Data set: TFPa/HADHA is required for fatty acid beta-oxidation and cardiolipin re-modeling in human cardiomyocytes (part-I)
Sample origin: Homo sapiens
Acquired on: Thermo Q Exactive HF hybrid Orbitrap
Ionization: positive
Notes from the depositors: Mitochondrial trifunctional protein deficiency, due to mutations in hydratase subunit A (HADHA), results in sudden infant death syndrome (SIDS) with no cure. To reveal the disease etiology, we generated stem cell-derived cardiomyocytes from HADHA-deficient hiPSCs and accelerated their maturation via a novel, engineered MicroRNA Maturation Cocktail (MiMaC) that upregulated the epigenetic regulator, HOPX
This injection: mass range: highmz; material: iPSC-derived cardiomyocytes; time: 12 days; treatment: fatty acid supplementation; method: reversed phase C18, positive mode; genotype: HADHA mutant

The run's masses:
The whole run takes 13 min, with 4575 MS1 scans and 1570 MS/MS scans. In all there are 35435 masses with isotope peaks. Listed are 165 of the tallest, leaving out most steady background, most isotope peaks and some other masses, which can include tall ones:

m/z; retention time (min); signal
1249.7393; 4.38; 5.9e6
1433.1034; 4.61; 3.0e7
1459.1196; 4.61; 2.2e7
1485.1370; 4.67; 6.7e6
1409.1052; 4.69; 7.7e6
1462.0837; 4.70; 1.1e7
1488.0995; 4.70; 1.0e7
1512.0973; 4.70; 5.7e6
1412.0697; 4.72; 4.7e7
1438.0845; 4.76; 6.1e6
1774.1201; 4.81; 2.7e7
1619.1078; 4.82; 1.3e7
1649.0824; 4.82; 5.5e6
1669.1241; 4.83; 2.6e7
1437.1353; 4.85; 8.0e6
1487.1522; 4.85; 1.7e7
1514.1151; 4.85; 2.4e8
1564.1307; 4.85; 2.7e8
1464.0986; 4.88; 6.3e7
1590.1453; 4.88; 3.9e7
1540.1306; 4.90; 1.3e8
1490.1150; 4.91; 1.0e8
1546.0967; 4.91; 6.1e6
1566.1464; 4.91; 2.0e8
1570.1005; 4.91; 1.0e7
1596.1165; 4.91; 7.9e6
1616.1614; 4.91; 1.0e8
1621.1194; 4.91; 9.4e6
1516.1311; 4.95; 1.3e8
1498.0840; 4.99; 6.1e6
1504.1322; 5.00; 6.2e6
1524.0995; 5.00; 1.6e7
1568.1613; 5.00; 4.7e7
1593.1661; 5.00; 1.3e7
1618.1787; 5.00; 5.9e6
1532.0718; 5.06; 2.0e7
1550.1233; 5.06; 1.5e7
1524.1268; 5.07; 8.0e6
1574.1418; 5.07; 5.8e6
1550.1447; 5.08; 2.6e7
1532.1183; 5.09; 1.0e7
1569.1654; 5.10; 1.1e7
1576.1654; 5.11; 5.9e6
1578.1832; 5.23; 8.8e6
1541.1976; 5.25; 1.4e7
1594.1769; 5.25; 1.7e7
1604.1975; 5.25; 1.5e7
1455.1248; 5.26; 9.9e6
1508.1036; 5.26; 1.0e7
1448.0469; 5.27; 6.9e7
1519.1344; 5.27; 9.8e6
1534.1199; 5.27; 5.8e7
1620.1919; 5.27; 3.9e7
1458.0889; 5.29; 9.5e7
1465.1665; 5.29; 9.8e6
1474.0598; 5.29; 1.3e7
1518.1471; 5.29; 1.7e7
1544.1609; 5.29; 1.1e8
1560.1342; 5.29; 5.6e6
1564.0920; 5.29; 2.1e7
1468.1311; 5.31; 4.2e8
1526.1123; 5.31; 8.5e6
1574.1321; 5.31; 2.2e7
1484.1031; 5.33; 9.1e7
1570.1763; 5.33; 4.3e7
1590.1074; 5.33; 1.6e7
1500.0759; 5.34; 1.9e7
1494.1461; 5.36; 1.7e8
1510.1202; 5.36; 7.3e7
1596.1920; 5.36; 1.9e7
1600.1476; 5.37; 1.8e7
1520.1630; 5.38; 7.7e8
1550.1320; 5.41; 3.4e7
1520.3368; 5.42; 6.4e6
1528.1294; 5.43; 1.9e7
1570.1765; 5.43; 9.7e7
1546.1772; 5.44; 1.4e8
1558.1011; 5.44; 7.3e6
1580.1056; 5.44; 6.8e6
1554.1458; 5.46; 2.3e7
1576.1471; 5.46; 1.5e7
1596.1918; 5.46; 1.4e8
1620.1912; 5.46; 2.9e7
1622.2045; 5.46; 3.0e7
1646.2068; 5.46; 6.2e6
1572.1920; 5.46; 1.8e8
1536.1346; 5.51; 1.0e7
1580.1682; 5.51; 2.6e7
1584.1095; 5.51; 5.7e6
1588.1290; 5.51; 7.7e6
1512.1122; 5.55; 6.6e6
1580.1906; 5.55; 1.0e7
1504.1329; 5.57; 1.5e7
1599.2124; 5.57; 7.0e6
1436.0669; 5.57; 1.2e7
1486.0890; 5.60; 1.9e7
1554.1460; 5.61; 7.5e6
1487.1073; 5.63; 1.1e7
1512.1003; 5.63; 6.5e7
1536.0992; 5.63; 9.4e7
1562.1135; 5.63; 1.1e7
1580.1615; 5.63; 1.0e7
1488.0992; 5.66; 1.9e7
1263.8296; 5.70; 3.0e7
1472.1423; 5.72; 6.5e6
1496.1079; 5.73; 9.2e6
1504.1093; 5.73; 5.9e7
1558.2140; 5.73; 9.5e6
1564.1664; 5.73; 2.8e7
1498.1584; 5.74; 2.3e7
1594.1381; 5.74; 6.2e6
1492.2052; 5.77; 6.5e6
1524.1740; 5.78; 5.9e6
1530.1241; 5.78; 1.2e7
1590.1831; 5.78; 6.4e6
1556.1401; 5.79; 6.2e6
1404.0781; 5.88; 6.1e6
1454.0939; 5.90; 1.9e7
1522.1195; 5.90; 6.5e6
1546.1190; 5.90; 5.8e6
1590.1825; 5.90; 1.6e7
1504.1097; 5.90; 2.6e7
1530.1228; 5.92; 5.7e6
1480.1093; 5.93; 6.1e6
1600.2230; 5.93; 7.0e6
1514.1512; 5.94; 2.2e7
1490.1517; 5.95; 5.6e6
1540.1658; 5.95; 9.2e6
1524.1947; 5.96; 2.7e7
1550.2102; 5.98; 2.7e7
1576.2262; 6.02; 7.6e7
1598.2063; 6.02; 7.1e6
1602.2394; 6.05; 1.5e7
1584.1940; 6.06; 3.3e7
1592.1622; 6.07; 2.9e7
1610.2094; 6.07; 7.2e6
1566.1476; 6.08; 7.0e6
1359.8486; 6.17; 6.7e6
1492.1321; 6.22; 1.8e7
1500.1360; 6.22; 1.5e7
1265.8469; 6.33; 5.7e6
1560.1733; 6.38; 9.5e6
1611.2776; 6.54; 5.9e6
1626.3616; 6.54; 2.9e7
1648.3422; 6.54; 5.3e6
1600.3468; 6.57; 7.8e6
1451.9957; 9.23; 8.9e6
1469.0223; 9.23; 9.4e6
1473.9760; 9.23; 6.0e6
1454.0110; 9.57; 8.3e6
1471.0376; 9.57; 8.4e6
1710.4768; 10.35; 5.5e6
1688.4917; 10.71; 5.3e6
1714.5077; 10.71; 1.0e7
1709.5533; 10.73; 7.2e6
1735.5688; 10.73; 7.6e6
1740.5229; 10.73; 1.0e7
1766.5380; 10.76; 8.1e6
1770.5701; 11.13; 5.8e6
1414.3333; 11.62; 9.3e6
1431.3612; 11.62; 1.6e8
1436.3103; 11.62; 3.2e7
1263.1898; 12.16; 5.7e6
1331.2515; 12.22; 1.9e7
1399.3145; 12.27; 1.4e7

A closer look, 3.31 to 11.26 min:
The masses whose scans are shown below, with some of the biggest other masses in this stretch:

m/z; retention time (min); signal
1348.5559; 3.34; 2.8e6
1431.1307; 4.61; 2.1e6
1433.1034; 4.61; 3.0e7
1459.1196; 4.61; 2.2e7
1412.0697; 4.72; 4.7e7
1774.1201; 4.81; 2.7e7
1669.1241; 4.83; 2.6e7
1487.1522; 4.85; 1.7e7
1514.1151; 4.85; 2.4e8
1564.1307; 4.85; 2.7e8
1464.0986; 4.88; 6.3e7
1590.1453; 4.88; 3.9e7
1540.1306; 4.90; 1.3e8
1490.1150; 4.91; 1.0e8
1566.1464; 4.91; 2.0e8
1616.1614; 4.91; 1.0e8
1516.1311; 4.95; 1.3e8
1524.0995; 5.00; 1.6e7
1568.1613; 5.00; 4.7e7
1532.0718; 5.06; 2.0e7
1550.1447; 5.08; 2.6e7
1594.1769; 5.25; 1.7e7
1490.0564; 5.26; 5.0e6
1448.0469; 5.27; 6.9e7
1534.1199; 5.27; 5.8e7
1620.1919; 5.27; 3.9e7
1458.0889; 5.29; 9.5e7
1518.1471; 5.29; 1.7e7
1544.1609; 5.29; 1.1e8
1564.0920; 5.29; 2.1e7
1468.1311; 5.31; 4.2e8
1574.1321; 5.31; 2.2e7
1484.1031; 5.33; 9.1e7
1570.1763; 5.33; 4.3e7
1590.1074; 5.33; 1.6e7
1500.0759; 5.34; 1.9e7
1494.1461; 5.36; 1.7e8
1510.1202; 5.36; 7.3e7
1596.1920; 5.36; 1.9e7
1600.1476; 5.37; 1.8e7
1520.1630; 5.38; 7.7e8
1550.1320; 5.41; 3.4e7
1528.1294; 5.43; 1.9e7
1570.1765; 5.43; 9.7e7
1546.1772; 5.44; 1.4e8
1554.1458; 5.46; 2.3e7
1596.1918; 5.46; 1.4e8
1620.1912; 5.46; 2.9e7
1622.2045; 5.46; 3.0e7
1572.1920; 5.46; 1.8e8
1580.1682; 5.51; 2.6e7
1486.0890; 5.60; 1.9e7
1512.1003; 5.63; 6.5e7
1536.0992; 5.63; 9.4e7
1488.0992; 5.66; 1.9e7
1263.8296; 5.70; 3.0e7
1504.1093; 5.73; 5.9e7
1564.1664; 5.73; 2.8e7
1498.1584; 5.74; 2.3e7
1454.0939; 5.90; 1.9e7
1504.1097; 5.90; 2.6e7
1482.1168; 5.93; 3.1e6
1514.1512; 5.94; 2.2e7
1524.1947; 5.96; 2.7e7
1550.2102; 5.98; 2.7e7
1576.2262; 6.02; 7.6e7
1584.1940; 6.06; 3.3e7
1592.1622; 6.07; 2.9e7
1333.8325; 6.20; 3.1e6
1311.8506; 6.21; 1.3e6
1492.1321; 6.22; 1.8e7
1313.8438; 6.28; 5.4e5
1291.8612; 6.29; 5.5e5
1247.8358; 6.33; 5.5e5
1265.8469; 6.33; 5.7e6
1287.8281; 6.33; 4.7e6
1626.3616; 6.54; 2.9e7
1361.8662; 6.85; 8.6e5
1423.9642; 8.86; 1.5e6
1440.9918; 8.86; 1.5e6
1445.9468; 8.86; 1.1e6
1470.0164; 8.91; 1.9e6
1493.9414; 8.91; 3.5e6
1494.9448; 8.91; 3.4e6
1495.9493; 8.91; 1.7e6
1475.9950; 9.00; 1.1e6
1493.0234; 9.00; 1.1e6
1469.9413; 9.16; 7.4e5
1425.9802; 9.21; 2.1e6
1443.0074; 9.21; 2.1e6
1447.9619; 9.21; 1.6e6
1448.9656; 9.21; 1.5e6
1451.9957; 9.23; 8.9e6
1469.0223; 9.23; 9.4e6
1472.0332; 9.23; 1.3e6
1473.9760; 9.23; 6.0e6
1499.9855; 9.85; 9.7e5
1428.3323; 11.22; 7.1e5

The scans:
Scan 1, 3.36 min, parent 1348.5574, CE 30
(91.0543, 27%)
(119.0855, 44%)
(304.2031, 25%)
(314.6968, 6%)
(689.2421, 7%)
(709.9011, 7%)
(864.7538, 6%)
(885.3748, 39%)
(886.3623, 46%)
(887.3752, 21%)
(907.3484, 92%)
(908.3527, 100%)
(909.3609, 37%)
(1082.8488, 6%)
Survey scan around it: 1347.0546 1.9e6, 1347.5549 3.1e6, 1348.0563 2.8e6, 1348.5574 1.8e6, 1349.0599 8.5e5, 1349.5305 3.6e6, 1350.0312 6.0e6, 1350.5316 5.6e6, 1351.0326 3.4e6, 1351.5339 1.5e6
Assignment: Fragments with one fitting formula: 119.0855 C9H11+, 91.0543 C7H7+. Often a marker: 91.0543 (benzyl or tropylium); isomers are possible.

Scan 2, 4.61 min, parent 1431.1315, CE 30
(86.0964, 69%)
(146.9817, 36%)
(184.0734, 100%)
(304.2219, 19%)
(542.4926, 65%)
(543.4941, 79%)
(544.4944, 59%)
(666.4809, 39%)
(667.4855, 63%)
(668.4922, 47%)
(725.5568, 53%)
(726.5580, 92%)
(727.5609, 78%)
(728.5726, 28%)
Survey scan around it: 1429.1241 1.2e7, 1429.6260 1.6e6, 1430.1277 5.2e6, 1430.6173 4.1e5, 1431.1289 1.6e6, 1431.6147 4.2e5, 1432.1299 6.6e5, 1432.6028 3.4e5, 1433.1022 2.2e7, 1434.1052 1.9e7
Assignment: Fragments with one fitting formula: 86.0964 C5H12N+.

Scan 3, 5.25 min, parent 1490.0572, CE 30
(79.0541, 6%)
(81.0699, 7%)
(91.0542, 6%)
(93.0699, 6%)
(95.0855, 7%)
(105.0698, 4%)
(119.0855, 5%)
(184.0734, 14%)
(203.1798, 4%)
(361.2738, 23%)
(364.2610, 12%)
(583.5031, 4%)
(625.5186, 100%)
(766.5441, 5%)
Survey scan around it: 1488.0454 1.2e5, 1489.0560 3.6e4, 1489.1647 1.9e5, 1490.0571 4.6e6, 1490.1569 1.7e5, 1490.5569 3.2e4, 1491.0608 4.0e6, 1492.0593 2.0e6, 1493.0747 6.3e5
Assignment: Fragments with one fitting formula: 119.0855 C9H11+, 95.0855 C7H11+, 93.0699 C7H9+, 91.0542 C7H7+, 81.0699 C6H9+, 79.0541 C6H7+.

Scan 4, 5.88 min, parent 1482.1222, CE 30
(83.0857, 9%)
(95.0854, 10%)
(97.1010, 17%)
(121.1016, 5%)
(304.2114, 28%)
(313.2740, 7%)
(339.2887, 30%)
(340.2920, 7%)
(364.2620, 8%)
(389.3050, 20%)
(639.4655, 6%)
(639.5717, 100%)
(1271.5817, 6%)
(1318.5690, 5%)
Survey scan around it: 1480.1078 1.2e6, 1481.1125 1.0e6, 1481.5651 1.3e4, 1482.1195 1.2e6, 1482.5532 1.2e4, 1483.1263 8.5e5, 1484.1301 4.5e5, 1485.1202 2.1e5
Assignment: Fragments with one fitting formula: 121.1016 C9H13+, 97.1010 C7H13+, 95.0854 C7H11+, 83.0857 C6H11+.

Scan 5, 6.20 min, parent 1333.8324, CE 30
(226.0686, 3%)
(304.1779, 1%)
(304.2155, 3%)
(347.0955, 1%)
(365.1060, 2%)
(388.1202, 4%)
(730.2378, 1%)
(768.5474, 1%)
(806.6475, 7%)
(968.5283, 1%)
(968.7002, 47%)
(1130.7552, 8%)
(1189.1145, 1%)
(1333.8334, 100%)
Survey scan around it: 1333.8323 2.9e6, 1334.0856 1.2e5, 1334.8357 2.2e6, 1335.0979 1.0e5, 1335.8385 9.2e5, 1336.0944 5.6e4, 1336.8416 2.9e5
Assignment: Tentatively CCCCCCCCCCCCCC=CC(O)C(COC1OC(CO)C(OC2OC(CO)C(O)C(OC3OC(CO)C(O)C(OC4OC(CO)C(O)C(O)C4O)C3NC(C)=O)C2O)C(O)C1O)NC(=O)CCCCCCCCCCCCCCCCCCCCC or a related isomer (C66H122N2O23, [M+Na]+). Confidence 0.52. Class: Sphingolipids.
Peaks: 1333.8334: C66H122N2NaO23+ precursor; 388.1202: C14H23NNaO10+; 226.0686: C8H13NNaO5+

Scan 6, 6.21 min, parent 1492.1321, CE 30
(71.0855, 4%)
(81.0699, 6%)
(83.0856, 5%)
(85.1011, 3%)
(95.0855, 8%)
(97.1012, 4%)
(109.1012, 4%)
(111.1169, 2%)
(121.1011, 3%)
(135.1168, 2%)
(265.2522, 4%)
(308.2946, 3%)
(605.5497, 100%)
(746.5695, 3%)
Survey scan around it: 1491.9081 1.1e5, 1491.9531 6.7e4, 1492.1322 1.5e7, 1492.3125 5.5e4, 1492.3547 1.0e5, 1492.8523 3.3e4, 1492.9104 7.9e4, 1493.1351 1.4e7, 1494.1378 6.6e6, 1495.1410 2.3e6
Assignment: Fragments with one fitting formula: 95.0855 C7H11+, 81.0699 C6H9+.

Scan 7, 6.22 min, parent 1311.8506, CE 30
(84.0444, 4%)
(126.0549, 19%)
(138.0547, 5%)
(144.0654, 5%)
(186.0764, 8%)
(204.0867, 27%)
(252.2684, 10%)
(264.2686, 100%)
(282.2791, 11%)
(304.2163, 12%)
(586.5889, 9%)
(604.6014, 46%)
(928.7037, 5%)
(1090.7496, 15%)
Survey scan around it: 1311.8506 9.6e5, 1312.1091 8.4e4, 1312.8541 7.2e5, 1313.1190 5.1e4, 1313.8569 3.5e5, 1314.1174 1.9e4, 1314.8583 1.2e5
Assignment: Elutes with scan 5, and together they fit one molecule, C66H122N2O23, as [M+Na]+ there and [M+H]+ here. Tentatively GA1 d18:1/22:0, CCCCCCCCCCCCCC=CC(O)C(COC1OC(CO)C(OC2OC(CO)C(OC3OC(CO)C(O)C(OC4OC(CO)C(O)C(O)C4O)C3NC(C)=O)C(O)C2O)C(O)C1O)NC(=O)CCCCCCCCCCCCCCCCCCCCC or a related isomer (C66H122N2O23, [M+H]+). Confidence 0.53. Class: Sphingolipids.
Peaks: 1090.7496: C54H108NO20+; 282.2791: C18H36NO+; 264.2686: C18H34N+; 252.2684: C17H34N+; 204.0867: C8H14NO5+; 186.0764: C8H12NO4+; 144.0654: C6H10NO3+; 138.0547: C7H8NO2+; 126.0549: C6H8NO2+; 84.0444: C4H6NO+

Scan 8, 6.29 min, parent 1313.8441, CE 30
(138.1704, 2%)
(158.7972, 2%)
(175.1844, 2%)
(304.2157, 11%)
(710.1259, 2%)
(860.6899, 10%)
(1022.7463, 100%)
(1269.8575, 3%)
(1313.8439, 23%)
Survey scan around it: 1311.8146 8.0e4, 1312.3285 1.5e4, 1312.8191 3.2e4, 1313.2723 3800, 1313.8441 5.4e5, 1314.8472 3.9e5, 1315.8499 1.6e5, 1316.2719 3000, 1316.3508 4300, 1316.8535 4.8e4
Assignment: Tentatively GM3 d18:1/26:1, CCCCCCCCC=CCCCCCCCCCCCCCCCC(=O)NC(COC1OC(CO)C(OC2OC(CO)C(O)C(OC3(C(=O)O)CC(O)C(NC(C)=O)C(C(O)C(O)CO)O3)C2O)C(O)C1O)C(O)C=CCCCCCCCCCCCCC or a related isomer (C67H122N2O21, [M+Na]+). This ion alone may not settle the call. Confidence 0.52.
Peaks: 1313.8439: C67H122N2NaO21+ precursor; 860.6899: C54H93NaO6+•

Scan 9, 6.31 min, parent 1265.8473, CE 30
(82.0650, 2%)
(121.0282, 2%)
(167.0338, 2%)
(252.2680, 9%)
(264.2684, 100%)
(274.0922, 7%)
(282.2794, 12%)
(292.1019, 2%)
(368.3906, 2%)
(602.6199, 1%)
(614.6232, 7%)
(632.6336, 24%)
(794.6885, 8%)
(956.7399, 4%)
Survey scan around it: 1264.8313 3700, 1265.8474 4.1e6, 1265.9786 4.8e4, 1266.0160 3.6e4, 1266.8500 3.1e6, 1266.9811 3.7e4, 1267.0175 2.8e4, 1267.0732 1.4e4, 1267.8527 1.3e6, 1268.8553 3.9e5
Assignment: Tentatively GM3 d18:1/24:0, CCCCCCCCCCCCCC=CC(O)C(COC1OC(CO)C(OC2OC(CO)C(O)C(OC3(C(=O)O)CC(O)C(NC(C)=O)C(C(O)C(O)CO)O3)C2O)C(O)C1O)NC(=O)CCCCCCCCCCCCCCCCCCCCCCC or a related isomer (C65H120N2O21, [M+H]+). Confidence 0.64.
Peaks: 956.7399: C54H102NO12+; 794.6885: C48H92NO7+; 282.2794: C18H36NO+; 274.0922: C11H16NO7+; 264.2684: C18H34N+; 252.2680: C17H34N+

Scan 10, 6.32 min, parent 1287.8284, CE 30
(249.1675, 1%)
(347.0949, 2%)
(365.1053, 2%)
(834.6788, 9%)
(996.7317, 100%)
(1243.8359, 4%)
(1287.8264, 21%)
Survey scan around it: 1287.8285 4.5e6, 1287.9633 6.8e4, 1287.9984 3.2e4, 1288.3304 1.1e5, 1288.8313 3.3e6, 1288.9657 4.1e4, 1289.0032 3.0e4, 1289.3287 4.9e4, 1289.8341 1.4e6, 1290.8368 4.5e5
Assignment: Elutes with scan 9, and together they fit one molecule, C65H120N2O21, as [M+H]+ there and [M+Na]+ here. So this ion is probably C65H120N2NaO21+.
Chance of each structure for C65H120N2O21 [M+Na]+: GM3 d18:1/24:0, CCCCCCCCCCCCCC=CC(O)C(COC1OC(CO)C(OC2OC(CO)C(O)C(OC3(C(=O)O)CC(O)C(NC(C)=O)C(C(O)C(O)CO)O3)C2O)C(O)C1O)NC(=O)CCCCCCCCCCCCCCCCCCCCCCC: 14%; CCCCCCCCCCCCCCCCCCCCCC=CC(O)C(COC1OC(CO)C(OC2OC(CO)C(O)C(OC3(C(=O)O)CC(O)C(NC(C)=O)C(C(O)C(O)CO)O3)C2O)C(O)C1O)NC(=O)CCCCCCCCCCCCCCC: 5%; CCCCCCCCCCCCCCCCCCCC=CC(O)C(COC1OC(CO)C(OC2OC(CO)C(O)C(OC3(C(=O)O)CC(O)C(NC(C)=O)C(C(O)C(O)CO)O3)C2O)C(O)C1O)NC(=O)CCCCCCCCCCCCCCCCC: 4%; GM3 d20:1/22:0, CCCCCCCCCCCCCCCC=CC(O)C(COC1OC(CO)C(OC2OC(CO)C(O)C(OC3(C(=O)O)CC(O)C(NC(C)=O)C(C(O)C(O)CO)O3)C2O)C(O)C1O)NC(=O)CCCCCCCCCCCCCCCCCCCCC: 3%; none of these: 74%

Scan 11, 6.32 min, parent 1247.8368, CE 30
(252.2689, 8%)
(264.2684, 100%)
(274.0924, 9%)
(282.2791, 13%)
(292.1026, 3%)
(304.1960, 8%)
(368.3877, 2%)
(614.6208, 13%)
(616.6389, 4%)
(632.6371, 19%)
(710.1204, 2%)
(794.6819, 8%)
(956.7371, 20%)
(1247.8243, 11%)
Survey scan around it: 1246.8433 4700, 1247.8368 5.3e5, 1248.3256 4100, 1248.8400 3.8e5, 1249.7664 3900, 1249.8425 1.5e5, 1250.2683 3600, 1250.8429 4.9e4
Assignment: Elutes with scan 9, and together they fit one molecule, C65H120N2O21, as [M+H]+ there and [M+H-H2O]+ here. Tentatively GM3 d18:1/24:0, CCCCCCCCCCCCCC=CC(O)C(COC1OC(CO)C(OC2OC(CO)C(O)C(OC3(C(=O)O)CC(O)C(NC(C)=O)C(C(O)C(O)CO)O3)C2O)C(O)C1O)NC(=O)CCCCCCCCCCCCCCCCCCCCCCC or a related isomer (C65H120N2O21, [M+H-H2O]+). Confidence 0.53.
Peaks: 1247.8243: C65H119N2O20+ precursor; 956.7371: C54H102NO12+; 282.2791: C18H36NO+; 274.0924: C11H16NO7+; 264.2684: C18H34N+; 252.2689: C17H34N+

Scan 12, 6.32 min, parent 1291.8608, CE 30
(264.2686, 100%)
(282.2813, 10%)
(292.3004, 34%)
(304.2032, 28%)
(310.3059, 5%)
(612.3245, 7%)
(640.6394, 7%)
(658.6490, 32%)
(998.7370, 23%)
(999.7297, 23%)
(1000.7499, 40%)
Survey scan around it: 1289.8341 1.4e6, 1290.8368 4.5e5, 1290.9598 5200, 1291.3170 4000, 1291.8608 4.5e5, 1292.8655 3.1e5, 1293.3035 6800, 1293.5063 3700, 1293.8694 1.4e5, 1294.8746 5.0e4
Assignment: Elutes with scan 8, and the two masses fit one molecule, C67H122N2O21, as [M+Na]+ there and [M+H]+ here. The ion is then C67H123N2O21+.
Chance of each structure for C67H122N2O21 [M+H]+: GM3 d18:1/26:1, CCCCCCCCC=CCCCCCCCCCCCCCCCC(=O)NC(COC1OC(CO)C(OC2OC(CO)C(O)C(OC3(C(=O)O)CC(O)C(NC(C)=O)C(C(O)C(O)CO)O3)C2O)C(O)C1O)C(O)C=CCCCCCCCCCCCCC: 22%; GM3 d20:1/24:1, CCCCCCCCC=CCCCCCCCCCCCCCC(=O)NC(COC1OC(CO)C(OC2OC(CO)C(O)C(OC3(C(=O)O)CC(O)C(NC(C)=O)C(C(O)C(O)CO)O3)C2O)C(O)C1O)C(O)C=CCCCCCCCCCCCCCCC: 5%; CCCCCC=CC=CCCCCCCCCC(=O)NC(COC1OC(CO)C(OC2OC(CO)C(O)C(OC3(C(=O)O)CC(O)C(NC(C)=O)C(C(O)C(O)CO)O3)C2O)C(O)C1O)C(O)CCCCCCCCCCCCCCCCCCCCCCC: 4%; CCCCCCCCCCCCCC=CC(O)C(COC1OC(CO)C(OC2OC(CO)C(O)C(OC3(C(=O)O)CC(O)C(NC(C)=O)C(C(O)C(O)CO)O3)C2O)C(O)C1O)NC(=O)CCCCCCCCCC=CCCCCCCCCCCCCCC: 3%; none of these: 66%
Peaks: 1000.7499: C52H106NO16+; 998.7370: C52H104NO16+; 304.2032: C19H28O3+•; 292.3004: C20H38N+; 264.2686: C18H34N+

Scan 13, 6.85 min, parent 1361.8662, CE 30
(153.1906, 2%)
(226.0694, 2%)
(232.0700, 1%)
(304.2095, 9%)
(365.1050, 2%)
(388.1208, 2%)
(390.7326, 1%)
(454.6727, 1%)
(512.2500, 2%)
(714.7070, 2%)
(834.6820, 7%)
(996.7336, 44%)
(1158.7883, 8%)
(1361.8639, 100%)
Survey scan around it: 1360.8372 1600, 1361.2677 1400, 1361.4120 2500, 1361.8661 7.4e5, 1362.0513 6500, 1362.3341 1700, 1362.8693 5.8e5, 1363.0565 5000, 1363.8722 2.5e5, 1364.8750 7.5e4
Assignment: Ion C68H126N2NaO23+, likely [M+Na]+ of C68H126N2O23; structure open. Confidence 0.84.
Chance of each structure for C68H126N2O23 [M+Na]+: iGb4Cer d18:1/24:0, CCCCCCCCCCCCCC=CC(O)C(COC1OC(CO)C(OC2OC(CO)C(O)C(OC3OC(CO)C(O)C(OC4OC(CO)C(O)C(O)C4NC(C)=O)C3O)C2O)C(O)C1O)NC(=O)CCCCCCCCCCCCCCCCCCCCCCC: 5%; Gb4Cer d18:1/24:0, CCCCCCCCCCCCCC=CC(O)C(COC1OC(CO)C(OC2OC(CO)C(OC3OC(CO)C(O)C(OC4OC(CO)C(O)C(O)C4NC(C)=O)C3O)C(O)C2O)C(O)C1O)NC(=O)CCCCCCCCCCCCCCCCCCCCCCC: 5%; none of these: 90%

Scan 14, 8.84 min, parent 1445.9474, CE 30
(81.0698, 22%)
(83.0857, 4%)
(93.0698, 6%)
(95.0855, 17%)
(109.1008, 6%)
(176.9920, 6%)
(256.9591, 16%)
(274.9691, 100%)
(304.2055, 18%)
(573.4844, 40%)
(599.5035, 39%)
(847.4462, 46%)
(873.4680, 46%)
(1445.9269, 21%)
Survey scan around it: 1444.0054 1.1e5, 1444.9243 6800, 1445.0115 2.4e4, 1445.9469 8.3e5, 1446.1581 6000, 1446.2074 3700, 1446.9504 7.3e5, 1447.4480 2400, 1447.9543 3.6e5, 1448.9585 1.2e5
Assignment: Ion C79H140NaO17P2+, likely [M+Na]+ of C79H140O17P2; structure open. Confidence 0.70.
Peaks: 274.9691: C3H10NaO9P2+; 256.9591: C3H8NaO8P2+; 176.9920: C3H7NaO5P+; 109.1008: C8H13+; 95.0855: C7H11+; 93.0698: C7H9+; 83.0857: C6H11+; 81.0698: C6H9+

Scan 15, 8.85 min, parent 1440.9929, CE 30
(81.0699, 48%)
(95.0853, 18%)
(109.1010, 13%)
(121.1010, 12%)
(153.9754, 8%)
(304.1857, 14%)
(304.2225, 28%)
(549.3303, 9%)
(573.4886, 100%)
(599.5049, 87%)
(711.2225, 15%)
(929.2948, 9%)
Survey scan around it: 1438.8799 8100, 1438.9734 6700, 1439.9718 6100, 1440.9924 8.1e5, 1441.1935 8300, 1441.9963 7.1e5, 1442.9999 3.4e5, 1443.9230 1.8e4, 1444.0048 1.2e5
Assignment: Elutes with scan 14, and together they fit one molecule, C79H140O17P2, as [M+Na]+ there and [M+NH4]+ here. So this ion is probably C79H144NO17P2+.

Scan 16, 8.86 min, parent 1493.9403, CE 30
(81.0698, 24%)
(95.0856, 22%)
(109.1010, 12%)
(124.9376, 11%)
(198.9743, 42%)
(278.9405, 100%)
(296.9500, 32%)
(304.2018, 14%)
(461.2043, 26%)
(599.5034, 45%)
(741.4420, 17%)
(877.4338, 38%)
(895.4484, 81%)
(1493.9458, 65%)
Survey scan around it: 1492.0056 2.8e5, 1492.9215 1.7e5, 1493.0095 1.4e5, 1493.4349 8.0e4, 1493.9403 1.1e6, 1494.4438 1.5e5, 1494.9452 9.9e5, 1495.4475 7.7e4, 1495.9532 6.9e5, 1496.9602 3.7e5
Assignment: Fragments with one fitting formula: 109.1010 C8H13+, 95.0856 C7H11+, 81.0698 C6H9+.

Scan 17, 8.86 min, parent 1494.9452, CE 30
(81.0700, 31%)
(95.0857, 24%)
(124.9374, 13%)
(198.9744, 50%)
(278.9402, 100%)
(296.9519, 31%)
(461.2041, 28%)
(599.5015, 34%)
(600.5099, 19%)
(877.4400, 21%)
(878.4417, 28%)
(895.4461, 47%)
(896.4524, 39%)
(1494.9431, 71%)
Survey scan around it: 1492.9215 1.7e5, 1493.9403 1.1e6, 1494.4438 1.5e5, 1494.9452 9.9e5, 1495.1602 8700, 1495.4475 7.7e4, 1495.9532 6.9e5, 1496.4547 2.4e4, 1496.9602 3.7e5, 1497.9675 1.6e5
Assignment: Fragments with one fitting formula: 95.0857 C7H11+, 81.0700 C6H9+.

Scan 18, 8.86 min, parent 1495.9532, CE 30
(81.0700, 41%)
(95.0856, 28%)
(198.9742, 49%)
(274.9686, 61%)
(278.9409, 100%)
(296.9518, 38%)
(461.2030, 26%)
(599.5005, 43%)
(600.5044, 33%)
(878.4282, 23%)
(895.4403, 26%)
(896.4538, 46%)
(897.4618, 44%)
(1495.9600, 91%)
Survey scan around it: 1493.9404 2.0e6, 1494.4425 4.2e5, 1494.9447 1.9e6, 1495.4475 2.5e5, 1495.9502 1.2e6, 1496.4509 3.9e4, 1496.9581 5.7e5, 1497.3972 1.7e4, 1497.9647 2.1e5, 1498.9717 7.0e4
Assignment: Fragments with one fitting formula: 95.0856 C7H11+, 81.0700 C6H9+.

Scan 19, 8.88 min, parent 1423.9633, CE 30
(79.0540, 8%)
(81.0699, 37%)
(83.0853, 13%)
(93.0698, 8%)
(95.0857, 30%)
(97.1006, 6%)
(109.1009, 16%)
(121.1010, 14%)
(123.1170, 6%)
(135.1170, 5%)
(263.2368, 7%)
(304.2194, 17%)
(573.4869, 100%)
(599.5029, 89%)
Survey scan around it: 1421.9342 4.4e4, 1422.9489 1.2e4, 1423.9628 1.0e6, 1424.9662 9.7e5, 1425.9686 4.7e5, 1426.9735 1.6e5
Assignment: Elutes with scan 14, and the two masses fit one molecule, C79H140O17P2, as [M+Na]+ there and [M+H]+ here. The ion is then C79H141O17P2+.

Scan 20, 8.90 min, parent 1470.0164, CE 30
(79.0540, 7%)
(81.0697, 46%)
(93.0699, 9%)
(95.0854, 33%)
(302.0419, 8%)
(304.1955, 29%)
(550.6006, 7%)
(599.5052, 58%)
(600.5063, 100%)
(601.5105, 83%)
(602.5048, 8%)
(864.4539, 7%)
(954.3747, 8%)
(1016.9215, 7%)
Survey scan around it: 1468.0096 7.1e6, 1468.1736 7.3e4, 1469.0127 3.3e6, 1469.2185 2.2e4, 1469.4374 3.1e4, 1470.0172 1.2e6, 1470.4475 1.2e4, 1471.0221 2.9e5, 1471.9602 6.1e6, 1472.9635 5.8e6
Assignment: Fragments with one fitting formula: 95.0854 C7H11+, 93.0699 C7H9+, 81.0697 C6H9+, 79.0540 C6H7+.

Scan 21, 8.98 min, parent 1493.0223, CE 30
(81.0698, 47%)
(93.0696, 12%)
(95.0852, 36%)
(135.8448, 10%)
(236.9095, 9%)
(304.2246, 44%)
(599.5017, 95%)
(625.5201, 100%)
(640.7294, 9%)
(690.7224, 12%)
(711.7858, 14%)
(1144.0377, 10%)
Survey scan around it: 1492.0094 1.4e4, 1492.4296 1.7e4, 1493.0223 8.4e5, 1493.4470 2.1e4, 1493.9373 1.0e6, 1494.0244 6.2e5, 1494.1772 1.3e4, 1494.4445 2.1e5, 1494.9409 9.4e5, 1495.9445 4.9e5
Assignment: Best ion formula, uncertain: C83H148NO17P2+. Some main peaks are unassigned, so the spectrum may be mixed.

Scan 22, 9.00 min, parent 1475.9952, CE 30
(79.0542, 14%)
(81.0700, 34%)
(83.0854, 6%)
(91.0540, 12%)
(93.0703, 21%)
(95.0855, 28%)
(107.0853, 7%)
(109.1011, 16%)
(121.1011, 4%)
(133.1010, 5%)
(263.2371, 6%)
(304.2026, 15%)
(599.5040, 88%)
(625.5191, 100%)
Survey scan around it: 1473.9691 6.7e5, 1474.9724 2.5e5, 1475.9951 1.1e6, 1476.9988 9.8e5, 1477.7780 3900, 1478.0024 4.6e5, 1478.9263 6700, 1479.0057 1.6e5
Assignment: Best ion formula, uncertain: C83H145O17P2+. Some main peaks are unassigned, so the spectrum may be mixed.

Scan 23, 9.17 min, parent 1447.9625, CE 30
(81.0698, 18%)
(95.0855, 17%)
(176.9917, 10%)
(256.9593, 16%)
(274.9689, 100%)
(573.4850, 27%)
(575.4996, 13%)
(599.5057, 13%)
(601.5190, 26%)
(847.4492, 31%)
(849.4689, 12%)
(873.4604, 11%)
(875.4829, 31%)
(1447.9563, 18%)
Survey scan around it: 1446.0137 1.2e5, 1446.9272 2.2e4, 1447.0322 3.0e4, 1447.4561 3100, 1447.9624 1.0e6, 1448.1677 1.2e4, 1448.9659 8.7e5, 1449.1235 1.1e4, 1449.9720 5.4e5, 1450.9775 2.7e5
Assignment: Best ion formula, uncertain: C79H142NaO17P2+.

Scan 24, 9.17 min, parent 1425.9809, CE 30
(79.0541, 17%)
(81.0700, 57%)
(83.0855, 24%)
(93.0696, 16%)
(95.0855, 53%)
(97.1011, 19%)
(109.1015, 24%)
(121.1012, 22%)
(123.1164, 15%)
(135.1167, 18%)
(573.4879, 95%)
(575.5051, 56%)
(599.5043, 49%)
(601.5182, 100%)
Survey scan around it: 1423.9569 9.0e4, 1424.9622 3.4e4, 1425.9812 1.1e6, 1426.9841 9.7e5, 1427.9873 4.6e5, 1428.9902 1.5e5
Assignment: Elutes with scan 23, and the two masses fit one molecule, C79H142O17P2, as [M+Na]+ there and [M+H]+ here. That would make the ion C79H143O17P2+.

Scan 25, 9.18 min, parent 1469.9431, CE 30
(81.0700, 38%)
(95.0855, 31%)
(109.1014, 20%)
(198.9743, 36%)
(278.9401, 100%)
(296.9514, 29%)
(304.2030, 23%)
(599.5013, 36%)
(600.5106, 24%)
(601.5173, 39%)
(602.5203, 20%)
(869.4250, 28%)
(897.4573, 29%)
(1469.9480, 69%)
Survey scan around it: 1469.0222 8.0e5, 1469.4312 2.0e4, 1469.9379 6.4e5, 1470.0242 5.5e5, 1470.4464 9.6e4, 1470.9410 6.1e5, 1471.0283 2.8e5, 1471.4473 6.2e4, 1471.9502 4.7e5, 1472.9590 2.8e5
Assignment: Fragments with one fitting formula: 109.1014 C8H13+, 95.0855 C7H11+, 81.0700 C6H9+.

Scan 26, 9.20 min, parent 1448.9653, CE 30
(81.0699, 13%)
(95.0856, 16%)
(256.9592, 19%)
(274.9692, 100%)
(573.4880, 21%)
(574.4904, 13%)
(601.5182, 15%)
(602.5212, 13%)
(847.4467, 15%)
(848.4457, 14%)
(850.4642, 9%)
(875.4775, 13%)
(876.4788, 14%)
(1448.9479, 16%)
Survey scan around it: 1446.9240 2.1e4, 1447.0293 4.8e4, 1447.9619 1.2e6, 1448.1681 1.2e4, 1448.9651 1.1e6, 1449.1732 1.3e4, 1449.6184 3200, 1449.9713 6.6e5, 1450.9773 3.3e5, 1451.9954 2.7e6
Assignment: Fragments with one fitting formula: 95.0856 C7H11+, 81.0699 C6H9+.

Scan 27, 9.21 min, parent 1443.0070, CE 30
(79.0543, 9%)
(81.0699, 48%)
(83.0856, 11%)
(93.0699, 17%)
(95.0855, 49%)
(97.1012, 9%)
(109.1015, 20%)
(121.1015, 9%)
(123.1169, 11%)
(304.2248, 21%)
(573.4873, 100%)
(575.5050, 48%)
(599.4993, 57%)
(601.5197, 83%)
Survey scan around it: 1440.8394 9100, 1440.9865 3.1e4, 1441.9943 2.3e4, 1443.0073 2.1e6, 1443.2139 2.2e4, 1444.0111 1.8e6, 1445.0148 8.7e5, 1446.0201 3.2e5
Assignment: Comes out with scan 23, and together they fit one molecule, C79H142O17P2, as [M+Na]+ there and [M+NH4]+ here. The ion is then C79H146NO17P2+.

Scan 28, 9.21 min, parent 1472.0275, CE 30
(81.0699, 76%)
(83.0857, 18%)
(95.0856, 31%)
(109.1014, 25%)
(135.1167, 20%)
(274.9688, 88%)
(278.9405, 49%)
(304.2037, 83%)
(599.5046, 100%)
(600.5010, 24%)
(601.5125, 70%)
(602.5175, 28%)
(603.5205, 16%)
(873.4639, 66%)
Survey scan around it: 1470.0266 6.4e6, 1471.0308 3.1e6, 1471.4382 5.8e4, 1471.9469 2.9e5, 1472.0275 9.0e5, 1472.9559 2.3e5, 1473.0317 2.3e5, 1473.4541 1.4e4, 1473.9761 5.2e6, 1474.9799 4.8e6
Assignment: Fragments with one fitting formula: 135.1167 C10H15+, 109.1014 C8H13+, 95.0856 C7H11+, 83.0857 C6H11+, 81.0699 C6H9+.

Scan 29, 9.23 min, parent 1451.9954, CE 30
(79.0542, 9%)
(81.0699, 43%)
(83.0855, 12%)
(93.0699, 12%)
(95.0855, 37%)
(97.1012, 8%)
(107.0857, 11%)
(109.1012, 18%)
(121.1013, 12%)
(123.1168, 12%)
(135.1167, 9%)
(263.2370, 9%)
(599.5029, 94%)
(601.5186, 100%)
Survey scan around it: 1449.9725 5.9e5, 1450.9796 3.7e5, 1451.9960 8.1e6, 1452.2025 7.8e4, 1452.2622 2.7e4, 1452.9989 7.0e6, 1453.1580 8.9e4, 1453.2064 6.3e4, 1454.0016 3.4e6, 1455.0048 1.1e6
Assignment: Best ion formula, uncertain: C81H145O17P2+. Some main peaks are unassigned, so the spectrum may be mixed.

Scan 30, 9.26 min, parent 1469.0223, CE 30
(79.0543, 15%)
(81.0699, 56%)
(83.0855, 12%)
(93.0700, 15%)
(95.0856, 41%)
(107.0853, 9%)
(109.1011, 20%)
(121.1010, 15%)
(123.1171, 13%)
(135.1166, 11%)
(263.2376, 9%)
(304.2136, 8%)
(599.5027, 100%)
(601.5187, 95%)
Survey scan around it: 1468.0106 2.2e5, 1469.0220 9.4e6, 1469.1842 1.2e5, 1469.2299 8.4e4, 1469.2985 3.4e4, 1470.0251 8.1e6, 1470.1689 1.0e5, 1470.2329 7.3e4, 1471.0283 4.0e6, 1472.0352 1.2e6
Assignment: Comes out with scan 29, and together they fit one molecule, C81H144O17P2, as [M+H]+ there and [M+NH4]+ here. So this ion is probably C81H148NO17P2+.
Peaks: 263.2376: C18H31O+; 135.1166: C10H15+; 123.1171: C9H15+; 121.1010: C9H13+; 109.1011: C8H13+; 107.0853: C8H11+; 95.0856: C7H11+; 93.0700: C7H9+; 83.0855: C6H11+; 81.0699: C6H9+; 79.0543: C6H7+

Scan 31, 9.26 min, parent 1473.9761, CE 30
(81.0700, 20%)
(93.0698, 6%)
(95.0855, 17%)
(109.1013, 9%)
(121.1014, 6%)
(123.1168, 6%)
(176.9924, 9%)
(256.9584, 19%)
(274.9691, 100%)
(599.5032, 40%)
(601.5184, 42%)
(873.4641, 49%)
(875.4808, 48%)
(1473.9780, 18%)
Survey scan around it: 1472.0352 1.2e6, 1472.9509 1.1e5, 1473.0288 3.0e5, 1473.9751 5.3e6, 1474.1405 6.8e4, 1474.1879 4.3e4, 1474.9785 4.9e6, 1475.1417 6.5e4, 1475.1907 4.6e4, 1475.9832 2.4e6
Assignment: Elutes with scan 29, and the two masses fit one molecule, C81H144O17P2, as [M+H]+ there and [M+Na]+ here. Likely the lipid CL 72:7 (C81H144O17P2, [M+Na]+). Some main peaks are unassigned, so the spectrum may be mixed.

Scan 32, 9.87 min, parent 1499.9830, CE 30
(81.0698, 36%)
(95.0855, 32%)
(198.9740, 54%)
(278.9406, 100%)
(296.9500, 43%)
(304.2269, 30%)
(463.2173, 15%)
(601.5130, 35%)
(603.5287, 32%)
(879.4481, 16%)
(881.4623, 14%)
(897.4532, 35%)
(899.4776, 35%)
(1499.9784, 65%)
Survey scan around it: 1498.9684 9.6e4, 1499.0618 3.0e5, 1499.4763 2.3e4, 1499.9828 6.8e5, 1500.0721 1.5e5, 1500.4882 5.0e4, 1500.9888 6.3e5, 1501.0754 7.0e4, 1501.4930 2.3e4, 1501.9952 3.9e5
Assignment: Fragments with one fitting formula: 95.0855 C7H11+, 81.0698 C6H9+.

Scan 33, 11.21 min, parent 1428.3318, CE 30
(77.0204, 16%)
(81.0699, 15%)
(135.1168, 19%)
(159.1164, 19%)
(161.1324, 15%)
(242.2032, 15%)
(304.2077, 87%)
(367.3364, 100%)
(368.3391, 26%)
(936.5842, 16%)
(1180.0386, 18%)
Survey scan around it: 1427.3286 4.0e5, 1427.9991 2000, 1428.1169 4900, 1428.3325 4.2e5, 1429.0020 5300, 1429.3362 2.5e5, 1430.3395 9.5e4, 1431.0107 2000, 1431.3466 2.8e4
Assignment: Fragments with one fitting formula: 161.1324 C12H17+, 159.1164 C12H15+, 135.1168 C10H15+, 81.0699 C6H9+.

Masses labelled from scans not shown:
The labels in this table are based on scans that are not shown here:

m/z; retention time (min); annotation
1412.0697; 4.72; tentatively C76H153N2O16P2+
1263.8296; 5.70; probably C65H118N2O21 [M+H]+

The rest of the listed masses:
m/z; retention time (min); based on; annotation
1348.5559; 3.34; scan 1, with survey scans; probably an isotope peak of 1347.0560
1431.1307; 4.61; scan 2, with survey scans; probably an isotope peak of 1428.1227
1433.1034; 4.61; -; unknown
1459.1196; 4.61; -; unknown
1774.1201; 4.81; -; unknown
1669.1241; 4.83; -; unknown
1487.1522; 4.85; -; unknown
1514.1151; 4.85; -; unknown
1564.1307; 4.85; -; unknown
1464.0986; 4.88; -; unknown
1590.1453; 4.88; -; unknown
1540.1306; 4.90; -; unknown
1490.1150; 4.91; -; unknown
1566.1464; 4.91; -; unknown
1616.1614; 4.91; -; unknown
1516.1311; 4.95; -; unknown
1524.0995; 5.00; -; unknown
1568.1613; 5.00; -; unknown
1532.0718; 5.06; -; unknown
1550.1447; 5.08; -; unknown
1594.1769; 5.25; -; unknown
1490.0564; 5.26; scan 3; unknown
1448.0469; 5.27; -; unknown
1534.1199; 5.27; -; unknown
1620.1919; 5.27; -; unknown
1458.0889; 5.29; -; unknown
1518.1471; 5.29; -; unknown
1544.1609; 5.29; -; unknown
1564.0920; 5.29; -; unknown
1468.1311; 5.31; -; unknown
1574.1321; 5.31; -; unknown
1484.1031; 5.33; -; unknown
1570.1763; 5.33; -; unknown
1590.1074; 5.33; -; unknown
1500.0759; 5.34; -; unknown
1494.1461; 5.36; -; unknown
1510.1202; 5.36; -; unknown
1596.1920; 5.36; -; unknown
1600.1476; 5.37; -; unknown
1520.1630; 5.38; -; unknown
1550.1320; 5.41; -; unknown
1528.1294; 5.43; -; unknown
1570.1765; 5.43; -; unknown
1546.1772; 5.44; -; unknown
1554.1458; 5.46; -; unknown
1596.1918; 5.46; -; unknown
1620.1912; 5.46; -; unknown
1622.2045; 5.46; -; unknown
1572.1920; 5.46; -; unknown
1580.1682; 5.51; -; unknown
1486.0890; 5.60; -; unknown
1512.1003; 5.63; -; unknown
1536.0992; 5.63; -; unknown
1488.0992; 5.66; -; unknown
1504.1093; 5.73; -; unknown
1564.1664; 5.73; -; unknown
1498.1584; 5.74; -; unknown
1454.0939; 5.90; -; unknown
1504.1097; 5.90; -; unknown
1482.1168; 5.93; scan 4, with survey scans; probably an isotope peak of 1480.1093
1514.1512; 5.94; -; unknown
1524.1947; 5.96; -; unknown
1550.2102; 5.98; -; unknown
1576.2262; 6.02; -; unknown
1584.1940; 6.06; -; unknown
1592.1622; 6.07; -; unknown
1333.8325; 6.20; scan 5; tentatively CCCCCCCCCCCCCC=CC(O)C(COC1OC(CO)C(OC2OC(CO)C(O)C(OC3OC(CO)C(O)C(OC4OC(CO)C(O)C(O)C4O)C3NC(C)=O)C2O)C(O)C1O)NC(=O)CCCCCCCCCCCCCCCCCCCCC or an isomer, C66H122N2O23 [M+Na]+
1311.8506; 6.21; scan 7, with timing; probably [M+H]+ of the molecule that gives 1333.8325 (C66H122N2O23)
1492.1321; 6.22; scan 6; unknown
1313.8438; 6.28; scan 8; tentatively GM3 d18:1/26:1 or an isomer, C67H122N2O21 [M+Na]+
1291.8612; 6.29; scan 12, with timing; probably [M+H]+ of the molecule that gives 1313.8438 (tentatively GM3 d18:1/26:1 or an isomer)
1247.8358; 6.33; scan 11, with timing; probably [M+H-H2O]+ of the molecule that gives 1265.8469 (tentatively GM3 d18:1/24:0 or an isomer)
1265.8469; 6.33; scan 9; tentatively GM3 d18:1/24:0 or an isomer, C65H120N2O21 [M+H]+
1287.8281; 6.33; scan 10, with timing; probably [M+Na]+ of the molecule that gives 1265.8469 (tentatively GM3 d18:1/24:0 or an isomer)
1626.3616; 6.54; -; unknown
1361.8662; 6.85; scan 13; probably C68H126N2O23 [M+Na]+
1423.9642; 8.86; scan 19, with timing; probably [M+H]+ of the molecule that gives 1445.9468 (C79H140O17P2)
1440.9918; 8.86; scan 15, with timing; probably [M+NH4]+ of the molecule that gives 1445.9468 (C79H140O17P2)
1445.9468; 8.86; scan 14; probably C79H140O17P2 [M+Na]+
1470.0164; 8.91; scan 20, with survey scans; probably an isotope peak of 1467.0062
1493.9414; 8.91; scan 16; unknown
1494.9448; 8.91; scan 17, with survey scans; probably an isotope peak of 1493.9414
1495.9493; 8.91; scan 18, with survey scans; probably an isotope peak of 1493.9414
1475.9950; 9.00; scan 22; tentatively C83H145O17P2+ (the spectrum may be mixed)
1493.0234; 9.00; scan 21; tentatively C83H148NO17P2+ (the spectrum may be mixed)
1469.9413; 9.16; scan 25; unknown
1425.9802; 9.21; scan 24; probably C79H143O17P2+ (the spectrum may be mixed), which with 1447.9619 and 1443.0074 fits [M+H]+ of C79H142O17P2
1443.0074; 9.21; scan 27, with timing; probably [M+NH4]+ of the molecule that gives 1425.9802 (C79H142O17P2)
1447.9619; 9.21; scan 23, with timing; probably [M+Na]+ of the molecule that gives 1425.9802 (C79H142O17P2)
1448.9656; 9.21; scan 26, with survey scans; probably an isotope peak of 1447.9619
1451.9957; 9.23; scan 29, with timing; probably [M+H]+ of the molecule that gives 1473.9760 (likely CL 72:7)
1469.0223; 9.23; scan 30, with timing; probably [M+NH4]+ of the molecule that gives 1473.9760 (likely CL 72:7)
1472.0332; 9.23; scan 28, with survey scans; probably an isotope peak of 1469.0223
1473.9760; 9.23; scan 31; likely CL 72:7, C81H144O17P2 [M+Na]+ (the spectrum may be mixed)
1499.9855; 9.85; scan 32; unknown
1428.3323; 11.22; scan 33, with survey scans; probably an isotope peak of 1427.3290

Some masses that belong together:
- At 6.20 min, 2 masses probably come from one molecule, tentatively CCCCCCCCCCCCCC=CC(O)C(COC1OC(CO)C(OC2OC(CO)C(O)C(OC3OC(CO)C(O)C(OC4OC(CO)C(O)C(O)C4O)C3NC(C)=O)C2O)C(O)C1O)NC(=O)CCCCCCCCCCCCCCCCCCCCC or an isomer (C66H122N2O23): 1333.8325 [M+Na]+ and 1311.8506 [M+H]+.
- At 6.28 min, 2 masses probably come from one molecule, tentatively GM3 d18:1/26:1 or an isomer (C67H122N2O21): 1313.8438 [M+Na]+ and 1291.8612 [M+H]+.
- At 6.33 min, 3 masses probably come from one molecule, tentatively GM3 d18:1/24:0 or an isomer (C65H120N2O21): 1265.8469 [M+H]+, 1287.8281 [M+Na]+ and 1247.8358 [M+H-H2O]+.
- At 8.86 min, 3 masses probably come from one molecule, C79H140O17P2: 1445.9468 [M+Na]+, 1423.9642 [M+H]+ and 1440.9918 [M+NH4]+.
- At 9.21 min, 3 masses probably come from one molecule, C79H142O17P2: 1425.9802 [M+H]+, 1447.9619 [M+Na]+ and 1443.0074 [M+NH4]+.
- At 9.23 min, 3 masses probably come from one molecule, likely CL 72:7 (C81H144O17P2): 1473.9760 [M+Na]+, 1451.9957 [M+H]+ and 1469.0223 [M+NH4]+.